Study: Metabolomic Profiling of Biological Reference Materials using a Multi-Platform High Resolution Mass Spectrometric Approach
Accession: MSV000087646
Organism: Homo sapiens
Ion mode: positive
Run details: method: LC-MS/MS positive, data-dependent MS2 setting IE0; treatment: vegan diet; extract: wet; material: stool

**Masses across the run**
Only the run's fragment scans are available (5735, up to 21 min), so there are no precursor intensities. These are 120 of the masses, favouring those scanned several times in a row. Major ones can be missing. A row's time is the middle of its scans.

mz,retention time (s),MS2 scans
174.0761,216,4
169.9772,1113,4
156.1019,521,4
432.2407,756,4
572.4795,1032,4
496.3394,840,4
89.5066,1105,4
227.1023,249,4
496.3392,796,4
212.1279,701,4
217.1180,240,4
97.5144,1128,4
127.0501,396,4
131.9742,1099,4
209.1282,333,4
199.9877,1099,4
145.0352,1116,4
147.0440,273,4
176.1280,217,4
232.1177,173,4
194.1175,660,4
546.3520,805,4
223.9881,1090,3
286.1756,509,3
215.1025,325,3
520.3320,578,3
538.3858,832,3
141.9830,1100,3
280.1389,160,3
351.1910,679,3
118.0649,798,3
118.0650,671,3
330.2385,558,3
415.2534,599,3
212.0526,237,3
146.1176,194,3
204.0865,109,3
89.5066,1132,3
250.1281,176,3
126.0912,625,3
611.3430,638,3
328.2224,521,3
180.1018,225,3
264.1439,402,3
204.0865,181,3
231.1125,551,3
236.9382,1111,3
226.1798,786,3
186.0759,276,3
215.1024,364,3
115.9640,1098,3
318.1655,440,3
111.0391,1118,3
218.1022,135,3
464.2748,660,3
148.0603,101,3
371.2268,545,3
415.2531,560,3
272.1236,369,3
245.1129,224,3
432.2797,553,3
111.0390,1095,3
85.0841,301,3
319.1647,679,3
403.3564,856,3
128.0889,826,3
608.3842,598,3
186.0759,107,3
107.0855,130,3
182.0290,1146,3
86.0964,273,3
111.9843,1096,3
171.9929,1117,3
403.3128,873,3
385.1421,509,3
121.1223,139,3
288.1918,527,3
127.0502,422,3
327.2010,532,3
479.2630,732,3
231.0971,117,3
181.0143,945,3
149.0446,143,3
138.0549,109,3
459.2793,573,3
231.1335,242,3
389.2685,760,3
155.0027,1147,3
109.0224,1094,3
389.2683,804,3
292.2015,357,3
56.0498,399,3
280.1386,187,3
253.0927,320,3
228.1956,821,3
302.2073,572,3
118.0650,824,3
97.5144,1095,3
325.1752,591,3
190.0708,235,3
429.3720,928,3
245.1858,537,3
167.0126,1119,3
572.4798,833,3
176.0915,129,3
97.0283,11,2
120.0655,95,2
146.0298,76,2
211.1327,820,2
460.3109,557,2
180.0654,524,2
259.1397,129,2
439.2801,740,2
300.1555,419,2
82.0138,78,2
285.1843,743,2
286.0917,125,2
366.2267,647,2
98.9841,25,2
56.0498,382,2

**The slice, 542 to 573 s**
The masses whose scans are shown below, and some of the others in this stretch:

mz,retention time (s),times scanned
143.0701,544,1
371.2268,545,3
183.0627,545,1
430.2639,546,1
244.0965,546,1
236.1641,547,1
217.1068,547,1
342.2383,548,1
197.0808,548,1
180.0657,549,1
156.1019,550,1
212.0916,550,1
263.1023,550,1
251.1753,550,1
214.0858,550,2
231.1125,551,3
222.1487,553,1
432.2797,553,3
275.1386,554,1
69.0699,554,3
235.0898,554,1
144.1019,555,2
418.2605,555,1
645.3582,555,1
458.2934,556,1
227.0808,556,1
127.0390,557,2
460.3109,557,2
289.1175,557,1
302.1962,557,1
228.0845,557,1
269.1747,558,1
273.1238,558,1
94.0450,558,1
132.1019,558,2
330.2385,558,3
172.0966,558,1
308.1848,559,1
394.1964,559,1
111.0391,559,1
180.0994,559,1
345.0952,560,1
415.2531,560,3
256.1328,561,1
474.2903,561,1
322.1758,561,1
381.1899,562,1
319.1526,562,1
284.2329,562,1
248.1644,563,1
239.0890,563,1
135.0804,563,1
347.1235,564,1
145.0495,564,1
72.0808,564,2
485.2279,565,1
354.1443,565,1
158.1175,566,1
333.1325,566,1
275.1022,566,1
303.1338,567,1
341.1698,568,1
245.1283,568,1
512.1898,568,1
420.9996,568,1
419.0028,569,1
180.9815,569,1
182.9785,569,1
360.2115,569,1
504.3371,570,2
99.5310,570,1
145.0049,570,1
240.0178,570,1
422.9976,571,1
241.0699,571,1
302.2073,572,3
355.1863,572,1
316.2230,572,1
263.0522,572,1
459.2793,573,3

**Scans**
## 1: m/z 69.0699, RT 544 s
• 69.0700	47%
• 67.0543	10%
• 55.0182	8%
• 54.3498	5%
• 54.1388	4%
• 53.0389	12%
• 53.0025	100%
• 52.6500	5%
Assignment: Tentative composition C5H9+.

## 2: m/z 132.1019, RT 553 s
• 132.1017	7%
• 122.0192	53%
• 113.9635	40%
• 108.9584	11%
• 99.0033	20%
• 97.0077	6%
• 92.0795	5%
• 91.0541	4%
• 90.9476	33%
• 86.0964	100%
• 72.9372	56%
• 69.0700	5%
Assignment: [M+H]+ of C6H13NO2; a weak lead is Leucine, CC(C)CC(N)C(=O)O or something close to it. Much of the strong signal is not assigned to this ion.

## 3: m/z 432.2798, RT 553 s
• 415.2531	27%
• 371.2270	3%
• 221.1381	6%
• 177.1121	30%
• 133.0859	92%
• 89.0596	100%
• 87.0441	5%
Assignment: Likely Nonaethylene glycol, OCCOCCOCCOCCOCCOCCOCCOCCOCCO (C18H38O10, [M+NH4]+). Likely class: Organooxygen compounds.
Fragment ions:
415.2531: C18H39O10+ loss of NH3
221.1381: C10H21O5+
177.1121: C8H17O4+
133.0859: C6H13O3+
89.0596: C4H9O2+
87.0441: C4H7O2+
Candidates for C18H38O10 [M+NH4]+, with the chance of each:
0.88 Nonaethylene glycol, OCCOCCOCCOCCOCCOCCOCCOCCOCCO
0.12 not listed

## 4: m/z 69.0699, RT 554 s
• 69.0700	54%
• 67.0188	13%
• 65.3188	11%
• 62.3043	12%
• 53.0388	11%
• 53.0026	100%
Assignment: Tentative composition C5H9+.

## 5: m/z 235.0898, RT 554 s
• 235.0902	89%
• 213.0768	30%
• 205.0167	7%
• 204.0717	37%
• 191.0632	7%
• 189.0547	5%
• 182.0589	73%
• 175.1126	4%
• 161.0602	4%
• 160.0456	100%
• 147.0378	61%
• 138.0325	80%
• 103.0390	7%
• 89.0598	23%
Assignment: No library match. No confident formula.

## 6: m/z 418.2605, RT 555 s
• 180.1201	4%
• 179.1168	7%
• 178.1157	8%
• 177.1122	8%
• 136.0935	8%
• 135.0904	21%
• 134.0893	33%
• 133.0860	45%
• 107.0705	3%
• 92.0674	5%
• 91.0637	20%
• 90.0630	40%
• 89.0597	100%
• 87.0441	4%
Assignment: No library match. No confident formula. Fragments with one fitting formula: 133.0860 C6H13O3+, 89.0597 C4H9O2+. Possible markers: 133.0860 (polyethylene glycol unit), 89.0597 (polyethylene glycol unit).

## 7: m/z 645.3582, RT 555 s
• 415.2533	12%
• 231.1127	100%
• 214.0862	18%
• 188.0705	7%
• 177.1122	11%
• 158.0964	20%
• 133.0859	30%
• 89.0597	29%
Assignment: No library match. Tentative formulas, best first: C31H53N2O12+ 0.30. Fragments with one fitting formula: 158.0964 C11H12N+, 133.0859 C6H13O3+, 89.0597 C4H9O2+. Possible markers: 133.0859 (polyethylene glycol unit), 89.0597 (polyethylene glycol unit).

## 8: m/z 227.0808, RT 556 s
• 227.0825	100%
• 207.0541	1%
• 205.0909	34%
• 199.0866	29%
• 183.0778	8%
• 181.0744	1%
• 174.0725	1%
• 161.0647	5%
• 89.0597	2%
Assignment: Tentative composition C13H11N2O2+. A better scan would help confirm this.

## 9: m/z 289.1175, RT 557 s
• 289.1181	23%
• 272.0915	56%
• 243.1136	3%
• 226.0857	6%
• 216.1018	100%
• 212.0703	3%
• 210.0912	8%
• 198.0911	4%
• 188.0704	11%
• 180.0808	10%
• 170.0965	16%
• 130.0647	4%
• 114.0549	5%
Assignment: [M+H]+ of C15H16N2O4; best candidate, uncertain: O=C(O)CCC1NC(C(=O)O)Cc2c1[nH]c1ccccc21. Likely class: Harmala alkaloids.
Fragment ions:
289.1181: C15H17N2O4+ (precursor)
272.0915: C15H14NO4+ loss of NH3
226.0857: C14H12NO2+ loss of CH5NO2
216.1018: C13H14NO2+ loss of C2H3NO2
210.0912: C14H12NO+ loss of CH5NO3
188.0704: C11H10NO2+
180.0808: C13H10N+
170.0965: C12H12N+
114.0549: C5H8NO2+
Candidates for C15H16N2O4 [M+H]+, with the chance of each:
0.59 O=C(O)CCC1NC(C(=O)O)Cc2c1[nH]c1ccccc21
0.04 O=C(O)CCC1(C(=O)O)NCCc2c1[nH]c1ccccc21
0.37 not listed

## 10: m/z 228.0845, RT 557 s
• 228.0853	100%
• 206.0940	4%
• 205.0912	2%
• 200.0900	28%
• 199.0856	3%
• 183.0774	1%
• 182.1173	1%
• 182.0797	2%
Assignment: Tentative composition C13H11N2O2+. The selected precursor is its M+1 isotope peak.

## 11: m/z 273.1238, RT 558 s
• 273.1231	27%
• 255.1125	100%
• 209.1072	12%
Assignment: Tentative composition C15H17N2O3+.
Fragment ions:
273.1231: C15H17N2O3+ (precursor)
255.1125: C15H15N2O2+ loss of H2O
209.1072: C14H13N2+ loss of CH2O2 + H2O
Candidates for C15H16N2O3 [M+H]+, with the chance of each:
0.22 2-morpholin-4-yl-5-pyrrol-1-ylbenzoic acid, O=C(O)c1cc(-n2cccc2)ccc1N1CCOCC1
0.78 not listed

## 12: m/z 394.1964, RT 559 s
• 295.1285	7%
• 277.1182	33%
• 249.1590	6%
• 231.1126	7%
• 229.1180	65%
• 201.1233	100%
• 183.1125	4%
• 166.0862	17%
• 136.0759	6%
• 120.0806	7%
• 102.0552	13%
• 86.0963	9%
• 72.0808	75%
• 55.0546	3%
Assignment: [M+H]+ of C19H27N3O6; a weak lead is Val-Glu-Phe, CC(C)C(N)C(=O)NC(CCC(=O)O)C(=O)NC(Cc1ccccc1)C(=O)O or something close to it. Likely class: Carboxylic acids and derivatives.
Fragment ions:
295.1285: C14H19N2O5+ loss of C5H9NO
277.1182: C14H17N2O4+
249.1590: C14H21N2O2+
231.1126: C13H15N2O2+
229.1180: C10H17N2O4+
201.1233: C9H17N2O3+
166.0862: C9H12NO2+
136.0759: C8H10NO+
120.0806: C8H10N+
102.0552: C4H8NO2+
86.0963: C5H12N+
72.0808: C4H10N+

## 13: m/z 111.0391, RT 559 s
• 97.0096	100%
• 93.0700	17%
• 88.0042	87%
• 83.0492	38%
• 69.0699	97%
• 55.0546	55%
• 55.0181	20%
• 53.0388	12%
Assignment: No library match. No confident formula.

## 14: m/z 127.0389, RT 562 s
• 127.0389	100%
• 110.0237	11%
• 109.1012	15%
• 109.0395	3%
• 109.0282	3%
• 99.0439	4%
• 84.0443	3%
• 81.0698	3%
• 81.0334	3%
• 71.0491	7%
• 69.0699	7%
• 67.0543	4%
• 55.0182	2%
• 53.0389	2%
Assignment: The ion is C6H7O3+. A better scan would help confirm this.

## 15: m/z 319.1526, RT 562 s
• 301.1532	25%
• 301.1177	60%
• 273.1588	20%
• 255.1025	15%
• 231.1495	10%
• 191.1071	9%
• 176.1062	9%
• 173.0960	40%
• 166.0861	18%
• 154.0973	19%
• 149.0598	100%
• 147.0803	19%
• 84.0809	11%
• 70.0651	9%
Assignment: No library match. No confident formula. Mass differences fit C6H10O4 to 173.0960. Fragments with one fitting formula: 154.0973 C7H12N3O+, 84.0809 C5H10N+, 70.0651 C4H8N+.

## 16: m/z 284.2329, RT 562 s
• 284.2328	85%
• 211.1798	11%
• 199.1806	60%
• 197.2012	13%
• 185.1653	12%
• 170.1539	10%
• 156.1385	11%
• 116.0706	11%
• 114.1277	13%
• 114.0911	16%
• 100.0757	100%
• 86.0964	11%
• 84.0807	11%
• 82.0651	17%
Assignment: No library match. Tentative formulas, best first: C15H30N3O2+ 0.52. If right, neutral C15H29N3O2, [M+H]+. If C15H30N3O2+: fragment formulas: 211.1798 C12H23N2O+, 199.1806 C11H23N2O+, 197.2012 C12H25N2+, 185.1653 C10H21N2O+, 170.1539 C10H20NO+, 156.1385 C9H18NO+, 116.0706 C5H10NO2+, 114.1277 C7H16N+, 114.0911 C6H12NO+, 100.0757 C5H10NO+, 86.0964 C5H12N+, 84.0807 C5H10N+, 82.0651 C5H8N+.

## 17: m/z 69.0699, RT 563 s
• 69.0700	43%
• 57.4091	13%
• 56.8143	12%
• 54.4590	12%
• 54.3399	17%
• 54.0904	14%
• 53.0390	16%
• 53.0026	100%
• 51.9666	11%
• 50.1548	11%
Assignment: Tentative composition C5H9+. A better scan would help confirm this.

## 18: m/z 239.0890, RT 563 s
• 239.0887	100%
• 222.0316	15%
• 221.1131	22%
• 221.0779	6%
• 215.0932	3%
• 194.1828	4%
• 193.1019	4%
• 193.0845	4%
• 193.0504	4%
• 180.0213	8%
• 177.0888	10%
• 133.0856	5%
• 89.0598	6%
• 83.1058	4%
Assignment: Tentative composition C10H16NaO5+. This ion alone may not settle the call.

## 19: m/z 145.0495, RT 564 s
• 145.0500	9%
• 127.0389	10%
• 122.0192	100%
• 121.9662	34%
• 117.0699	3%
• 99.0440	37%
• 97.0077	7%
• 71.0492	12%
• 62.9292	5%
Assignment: The ion is C6H9O4+. Much of the strong signal is not assigned to this ion.

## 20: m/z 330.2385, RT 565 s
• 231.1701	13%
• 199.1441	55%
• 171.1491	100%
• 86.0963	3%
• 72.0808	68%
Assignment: Ion C16H32N3O4+, likely [M+H]+ of C16H31N3O4; structure open.
Fragment ions:
231.1701: C11H23N2O3+ loss of C5H9NO
199.1441: C10H19N2O2+
171.1491: C9H19N2O+
72.0808: C4H10N+
Candidates for C16H31N3O4 [M+H]+, with the chance of each:
0.29 Val-Val-Leu, CC(C)CC(NC(=O)C(NC(=O)C(N)C(C)C)C(C)C)C(=O)O
0.18 Val-Val-Ile, CCC(C)C(NC(=O)C(NC(=O)C(N)C(C)C)C(C)C)C(=O)O
0.53 not listed

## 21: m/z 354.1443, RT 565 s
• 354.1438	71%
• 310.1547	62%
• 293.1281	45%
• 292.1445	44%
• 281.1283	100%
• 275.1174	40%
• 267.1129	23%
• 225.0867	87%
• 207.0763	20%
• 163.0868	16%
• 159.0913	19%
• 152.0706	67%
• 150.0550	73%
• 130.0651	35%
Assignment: Ion C19H20N3O4+, likely [M+H]+ of C19H19N3O4; structure open.
Fragment ions:
354.1438: C19H20N3O4+ (precursor)
310.1547: C18H20N3O2+ loss of CO2
293.1281: C18H17N2O2+ loss of CH3NO2
292.1445: C18H18N3O+ loss of CH2O3
281.1283: C17H17N2O2+ loss of C2H3NO2
275.1174: C18H15N2O+ loss of CH5NO3
267.1129: C16H15N2O2+ loss of C3H5NO2
225.0867: C10H13N2O4+
207.0763: C10H11N2O3+
163.0868: C9H11N2O+
159.0913: C10H11N2+
152.0706: C8H10NO2+
150.0550: C8H8NO2+
130.0651: C9H8N+
Candidates for C19H19N3O4 [M+H]+, with the chance of each:
0.46 Cc1ncc(CO)c(C2NC(C(=O)O)Cc3c2[nH]c2ccccc32)c1O
0.09 Cc1ncc(CO)c(C=NC(Cc2c[nH]c3ccccc23)C(=O)O)c1O
0.03 O=C(O)C1=CC(=CC=NC(Cc2c[nH]c3ccccc23)C(=O)O)CCN1
0.42 not listed

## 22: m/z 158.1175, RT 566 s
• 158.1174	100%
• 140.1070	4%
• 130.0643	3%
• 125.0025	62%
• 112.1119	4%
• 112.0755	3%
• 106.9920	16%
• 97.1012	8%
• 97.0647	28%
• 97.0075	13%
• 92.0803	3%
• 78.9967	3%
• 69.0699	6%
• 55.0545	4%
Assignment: The ion is C8H16NO2+. A better scan would help confirm this.

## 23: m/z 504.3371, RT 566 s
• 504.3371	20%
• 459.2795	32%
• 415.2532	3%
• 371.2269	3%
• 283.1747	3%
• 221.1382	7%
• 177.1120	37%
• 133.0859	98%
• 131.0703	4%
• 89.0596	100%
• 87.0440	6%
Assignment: [M+NH4]+ of C22H46O11; best candidate, uncertain: CCOCCOCCOCCOCCOCCOCCOCCOCCOCCOCCO. Likely class: Organooxygen compounds.
Fragment ions:
504.3371: C22H50NO11+ (precursor)
459.2795: C20H43O11+ loss of C2H7N
221.1382: C10H21O5+
177.1120: C8H17O4+
133.0859: C6H13O3+
131.0703: C6H11O3+
89.0596: C4H9O2+
87.0440: C4H7O2+
Candidates for C22H46O11 [M+NH4]+, with the chance of each:
0.64 CCOCCOCCOCCOCCOCCOCCOCCOCCOCCOCCO
0.03 OCCOCCOCCOCCOCCCCOCCOCCOCCOCCOCCO
0.33 not listed

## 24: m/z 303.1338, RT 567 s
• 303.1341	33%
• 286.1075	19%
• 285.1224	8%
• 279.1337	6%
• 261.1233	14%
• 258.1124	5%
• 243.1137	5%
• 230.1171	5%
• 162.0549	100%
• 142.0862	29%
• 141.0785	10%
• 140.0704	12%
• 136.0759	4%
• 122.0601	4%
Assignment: Ion C16H19N2O4+, likely [M+H]+ of C16H18N2O4; structure open.
Fragment ions:
303.1341: C16H19N2O4+ (precursor)
286.1075: C16H16NO4+ loss of NH3
285.1224: C16H17N2O3+ loss of H2O
261.1233: C14H17N2O3+ loss of C2H2O
258.1124: C15H16NO3+ loss of CH3NO
243.1137: C14H15N2O2+ loss of C2H4O2
230.1171: C14H16NO2+ loss of C2H3NO2
162.0549: C9H8NO2+
142.0862: C7H12NO2+
140.0704: C7H10NO2+

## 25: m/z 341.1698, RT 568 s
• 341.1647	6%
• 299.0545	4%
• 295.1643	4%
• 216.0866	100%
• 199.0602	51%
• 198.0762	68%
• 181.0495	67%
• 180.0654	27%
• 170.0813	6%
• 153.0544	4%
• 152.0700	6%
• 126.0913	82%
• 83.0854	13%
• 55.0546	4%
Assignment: Tentative composition C16H25N2O6+.
Fragment ions:
295.1643: C15H23N2O4+ loss of CH2O2
216.0866: C9H14NO5+
199.0602: C9H11O5+
198.0762: C9H12NO4+
181.0495: C9H9O4+
180.0654: C9H10NO3+
170.0813: C8H12NO3+
153.0544: C8H9O3+
152.0700: C8H10NO2+
126.0913: C7H12NO+
83.0854: C6H11+

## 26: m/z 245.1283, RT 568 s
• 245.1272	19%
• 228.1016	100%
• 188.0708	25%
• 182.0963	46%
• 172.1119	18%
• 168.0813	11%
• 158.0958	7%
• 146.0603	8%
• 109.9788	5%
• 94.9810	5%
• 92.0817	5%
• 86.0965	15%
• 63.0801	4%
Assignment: The ion is C14H17N2O2+. Likely class: Harmala alkaloids.
Fragment ions:
245.1272: C14H17N2O2+ (precursor)
228.1016: C14H14NO2+ loss of NH3
188.0708: C11H10NO2+ loss of C3H7N
182.0963: C13H12N+ loss of CH5NO2
172.1119: C12H14N+ loss of C2H3NO2
168.0813: C12H10N+ loss of C2H7NO2
158.0958: C11H12N+ loss of C3H5NO2
146.0603: C9H8NO+ loss of C5H9NO
86.0965: C5H12N+

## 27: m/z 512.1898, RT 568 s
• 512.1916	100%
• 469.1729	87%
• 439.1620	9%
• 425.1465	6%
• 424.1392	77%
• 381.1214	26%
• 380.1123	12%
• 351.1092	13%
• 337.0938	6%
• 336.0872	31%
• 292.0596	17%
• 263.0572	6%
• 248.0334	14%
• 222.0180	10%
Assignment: Reads as iron adduct ion (FeC18H38N3O10+).

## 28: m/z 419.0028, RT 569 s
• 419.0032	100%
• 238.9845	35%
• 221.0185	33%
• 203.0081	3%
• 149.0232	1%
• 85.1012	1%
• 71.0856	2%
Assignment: Likely Sucralose, OCC1OC(OC2(CCl)OC(CCl)C(O)C2O)C(O)C(O)C1Cl or a close isomer (C12H19Cl3O8, [M+Na]+). Likely class: Organooxygen compounds.
Fragment ions:
419.0032: C12H19Cl3NaO8+ (precursor)
238.9845: C6H10Cl2NaO4+
221.0185: C6H11ClNaO5+
203.0081: C6H9ClNaO4+
149.0232: C8H5O3+
71.0856: C5H11+

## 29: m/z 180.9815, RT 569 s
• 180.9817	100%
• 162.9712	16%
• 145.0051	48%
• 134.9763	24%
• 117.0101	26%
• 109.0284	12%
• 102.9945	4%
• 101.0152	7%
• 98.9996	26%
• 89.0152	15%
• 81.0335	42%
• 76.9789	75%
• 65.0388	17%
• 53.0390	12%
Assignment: Tentative composition C6H7Cl2O2+.
Fragment ions:
180.9817: C6H7Cl2O2+ (precursor)
162.9712: C6H5Cl2O+ loss of H2O
145.0051: C6H6ClO2+ loss of HCl
134.9763: C5H5Cl2+ loss of CH2O2
117.0101: C5H6ClO+ loss of CHClO
102.9945: C4H4ClO+ loss of C2H3ClO
101.0152: C5H6Cl+ loss of CHClO2
98.9996: C5H4Cl+ loss of CH3ClO2
89.0152: C4H6Cl+ loss of C2HClO2
81.0335: C5H5O+ loss of CH2Cl2O
76.9789: C2H2ClO+
65.0388: C5H5+
53.0390: C4H5+

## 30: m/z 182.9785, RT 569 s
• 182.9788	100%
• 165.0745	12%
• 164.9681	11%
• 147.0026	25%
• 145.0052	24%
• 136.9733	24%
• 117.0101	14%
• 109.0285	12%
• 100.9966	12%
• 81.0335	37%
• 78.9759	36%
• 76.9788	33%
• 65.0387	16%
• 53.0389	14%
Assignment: Tentative composition C6H7Cl2O2+. The selected precursor is its M+2 isotope peak.

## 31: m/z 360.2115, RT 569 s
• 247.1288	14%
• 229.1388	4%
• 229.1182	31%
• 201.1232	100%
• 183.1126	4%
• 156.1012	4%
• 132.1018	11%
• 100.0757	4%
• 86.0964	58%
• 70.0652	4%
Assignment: Ion C16H30N3O6+, likely [M+H]+ of C16H29N3O6; structure open. A better scan would help confirm this.
Fragment ions:
247.1288: C10H19N2O5+
229.1182: C10H17N2O4+
201.1232: C9H17N2O3+
183.1126: C9H15N2O2+
132.1018: C6H14NO2+
86.0964: C5H12N+
70.0652: C4H8N+
Candidates for C16H29N3O6 [M+H]+, with the chance of each:
0.08 Asp-Ile-Ile, CCC(C)C(NC(=O)C(NC(=O)C(N)CC(=O)O)C(C)CC)C(=O)O
0.05 Asp-Leu-Ile, CCC(C)C(NC(=O)C(CC(C)C)NC(=O)C(N)CC(=O)O)C(=O)O
0.05 Asp-Leu-Leu, CC(C)CC(NC(=O)C(CC(C)C)NC(=O)C(N)CC(=O)O)C(=O)O
0.05 Asp-Ile-Leu, CCC(C)C(NC(=O)C(N)CC(=O)O)C(=O)NC(CC(C)C)C(=O)O
0.77 not listed

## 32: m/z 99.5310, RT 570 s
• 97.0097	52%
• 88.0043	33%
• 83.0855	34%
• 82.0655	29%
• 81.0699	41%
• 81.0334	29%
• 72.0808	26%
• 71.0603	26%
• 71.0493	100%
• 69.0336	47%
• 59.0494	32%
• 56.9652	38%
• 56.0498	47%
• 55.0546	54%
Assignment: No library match. No confident formula.

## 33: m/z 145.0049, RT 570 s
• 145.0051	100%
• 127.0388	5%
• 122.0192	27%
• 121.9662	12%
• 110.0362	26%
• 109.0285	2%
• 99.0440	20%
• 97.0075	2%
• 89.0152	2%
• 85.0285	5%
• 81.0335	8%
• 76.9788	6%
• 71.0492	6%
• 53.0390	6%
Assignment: Tentative composition C6H6ClO2+. Possibly formed in the source.

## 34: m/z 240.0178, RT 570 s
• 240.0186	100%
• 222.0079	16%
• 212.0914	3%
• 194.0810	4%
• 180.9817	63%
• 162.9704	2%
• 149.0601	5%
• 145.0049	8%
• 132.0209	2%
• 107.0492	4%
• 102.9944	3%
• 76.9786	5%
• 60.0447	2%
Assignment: Reads as calcium adduct ion (CaC5H13N2O4Cl+).

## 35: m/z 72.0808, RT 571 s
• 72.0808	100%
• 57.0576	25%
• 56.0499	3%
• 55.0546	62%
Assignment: Ion C4H10N+, likely [M+H]+ of C4H9N; structure open.
Fragment ions:
72.0808: C4H10N+ (precursor)
56.0499: C3H6N+ loss of CH4
55.0546: C4H7+ loss of NH3
Candidates, with the chance of each:
0.19 Pyrrolidine, C1CCNC1 as [M+H]+
0.05 1-amino-2-methylpropan-2-ol, CC(C)(O)CN as [M+H-H2O]+
0.76 not listed

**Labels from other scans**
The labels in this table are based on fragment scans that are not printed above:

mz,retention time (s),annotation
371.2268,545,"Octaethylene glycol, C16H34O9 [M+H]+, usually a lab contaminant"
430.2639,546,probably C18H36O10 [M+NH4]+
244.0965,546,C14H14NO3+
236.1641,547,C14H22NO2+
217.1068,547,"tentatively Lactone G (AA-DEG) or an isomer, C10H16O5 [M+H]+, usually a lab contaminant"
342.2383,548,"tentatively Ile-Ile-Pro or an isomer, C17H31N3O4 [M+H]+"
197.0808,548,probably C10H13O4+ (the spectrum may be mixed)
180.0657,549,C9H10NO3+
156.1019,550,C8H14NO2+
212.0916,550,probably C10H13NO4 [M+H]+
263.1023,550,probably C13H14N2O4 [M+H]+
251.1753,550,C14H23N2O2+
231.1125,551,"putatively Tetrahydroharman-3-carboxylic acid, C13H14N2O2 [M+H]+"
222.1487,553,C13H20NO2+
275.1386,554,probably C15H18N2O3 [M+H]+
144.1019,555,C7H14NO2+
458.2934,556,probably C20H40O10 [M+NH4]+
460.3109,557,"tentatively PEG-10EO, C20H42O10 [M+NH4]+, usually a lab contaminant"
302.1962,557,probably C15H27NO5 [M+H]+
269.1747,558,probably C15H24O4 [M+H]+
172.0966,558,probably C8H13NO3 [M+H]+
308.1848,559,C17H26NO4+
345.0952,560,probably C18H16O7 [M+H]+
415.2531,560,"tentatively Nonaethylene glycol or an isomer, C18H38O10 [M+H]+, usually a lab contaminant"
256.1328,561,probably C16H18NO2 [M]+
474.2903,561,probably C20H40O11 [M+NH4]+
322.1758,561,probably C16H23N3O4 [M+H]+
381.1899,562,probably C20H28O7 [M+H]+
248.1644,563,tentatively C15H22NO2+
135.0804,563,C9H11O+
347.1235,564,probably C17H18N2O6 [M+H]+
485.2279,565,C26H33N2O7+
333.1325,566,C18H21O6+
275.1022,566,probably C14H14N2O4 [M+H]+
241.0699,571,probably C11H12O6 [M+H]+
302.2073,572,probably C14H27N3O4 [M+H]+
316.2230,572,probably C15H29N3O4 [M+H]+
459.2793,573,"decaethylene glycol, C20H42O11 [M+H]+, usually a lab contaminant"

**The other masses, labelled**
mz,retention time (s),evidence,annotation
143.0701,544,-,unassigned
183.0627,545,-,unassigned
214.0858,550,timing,probably [M+H-NH3]+ of the molecule that gives 231.1125 (putatively Tetrahydroharman-3-carboxylic acid)
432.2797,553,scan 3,"likely Nonaethylene glycol, C18H38O10 [M+NH4]+, usually a lab contaminant"
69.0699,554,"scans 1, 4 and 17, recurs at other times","tentatively C5H9+ (perhaps background, or a peak's tail)"
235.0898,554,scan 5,unassigned
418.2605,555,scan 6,unassigned
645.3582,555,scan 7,unassigned
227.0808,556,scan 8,tentatively C13H11N2O2+
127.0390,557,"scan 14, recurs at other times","probably C6H7O3+ (perhaps background, or a peak's tail)"
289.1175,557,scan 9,"tentatively O=C(O)CCC1NC(C(=O)O)Cc2c1[nH]c1ccccc21, C15H16N2O4 [M+H]+"
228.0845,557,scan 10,perhaps an isotope peak of C13H11N2O2+
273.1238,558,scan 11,tentatively C15H17N2O3+
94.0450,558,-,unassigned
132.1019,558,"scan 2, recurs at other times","tentatively Leucine or an isomer, C6H13NO2 [M+H]+ (the spectrum may be mixed) (perhaps background, or a peak's tail)"
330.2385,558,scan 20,probably C16H31N3O4 [M+H]+
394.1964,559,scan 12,"tentatively Val-Glu-Phe or an isomer, C19H27N3O6 [M+H]+"
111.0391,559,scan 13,unassigned
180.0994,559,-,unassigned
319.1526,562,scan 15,unassigned
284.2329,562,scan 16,unassigned
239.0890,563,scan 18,tentatively C10H16NaO5+
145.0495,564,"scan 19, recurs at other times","probably C6H9O4+ (the spectrum may be mixed) (perhaps background, or a peak's tail)"
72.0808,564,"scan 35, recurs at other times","probably C4H9N [M+H]+ (perhaps background, or a peak's tail)"
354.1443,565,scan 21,probably C19H19N3O4 [M+H]+
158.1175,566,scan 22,probably C8H16NO2+
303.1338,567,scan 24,probably C16H18N2O4 [M+H]+
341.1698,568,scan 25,tentatively C16H25N2O6+
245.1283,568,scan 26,C14H17N2O2+
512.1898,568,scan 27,probably an iron adduct ion
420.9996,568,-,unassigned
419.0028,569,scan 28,"likely Sucralose or an isomer, C12H19Cl3O8 [M+Na]+"
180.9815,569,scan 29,tentatively C6H7Cl2O2+
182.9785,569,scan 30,perhaps an isotope peak of C6H7Cl2O2+
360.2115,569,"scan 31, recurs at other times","probably C16H29N3O6 [M+H]+ (perhaps background, or a peak's tail)"
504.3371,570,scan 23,"tentatively CCOCCOCCOCCOCCOCCOCCOCCOCCOCCOCCO, C22H46O11 [M+NH4]+, usually a lab contaminant"
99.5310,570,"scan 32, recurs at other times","unassigned (perhaps background, or a peak's tail)"
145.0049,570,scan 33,tentatively C6H6ClO2+
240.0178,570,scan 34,probably a calcium adduct ion
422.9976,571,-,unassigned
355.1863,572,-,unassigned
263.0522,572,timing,probably [M+Na]+ of the molecule that gives 241.0699 (C11H12O6)

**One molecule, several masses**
- At 551 s, 2 masses probably come from one molecule, putatively Tetrahydroharman-3-carboxylic acid (C13H14N2O2): 231.1125 [M+H]+ and 214.0858 [M+H-NH3]+.
- At 571 s, 2 masses probably come from one molecule, C11H12O6: 241.0699 [M+H]+ and 263.0522 [M+Na]+.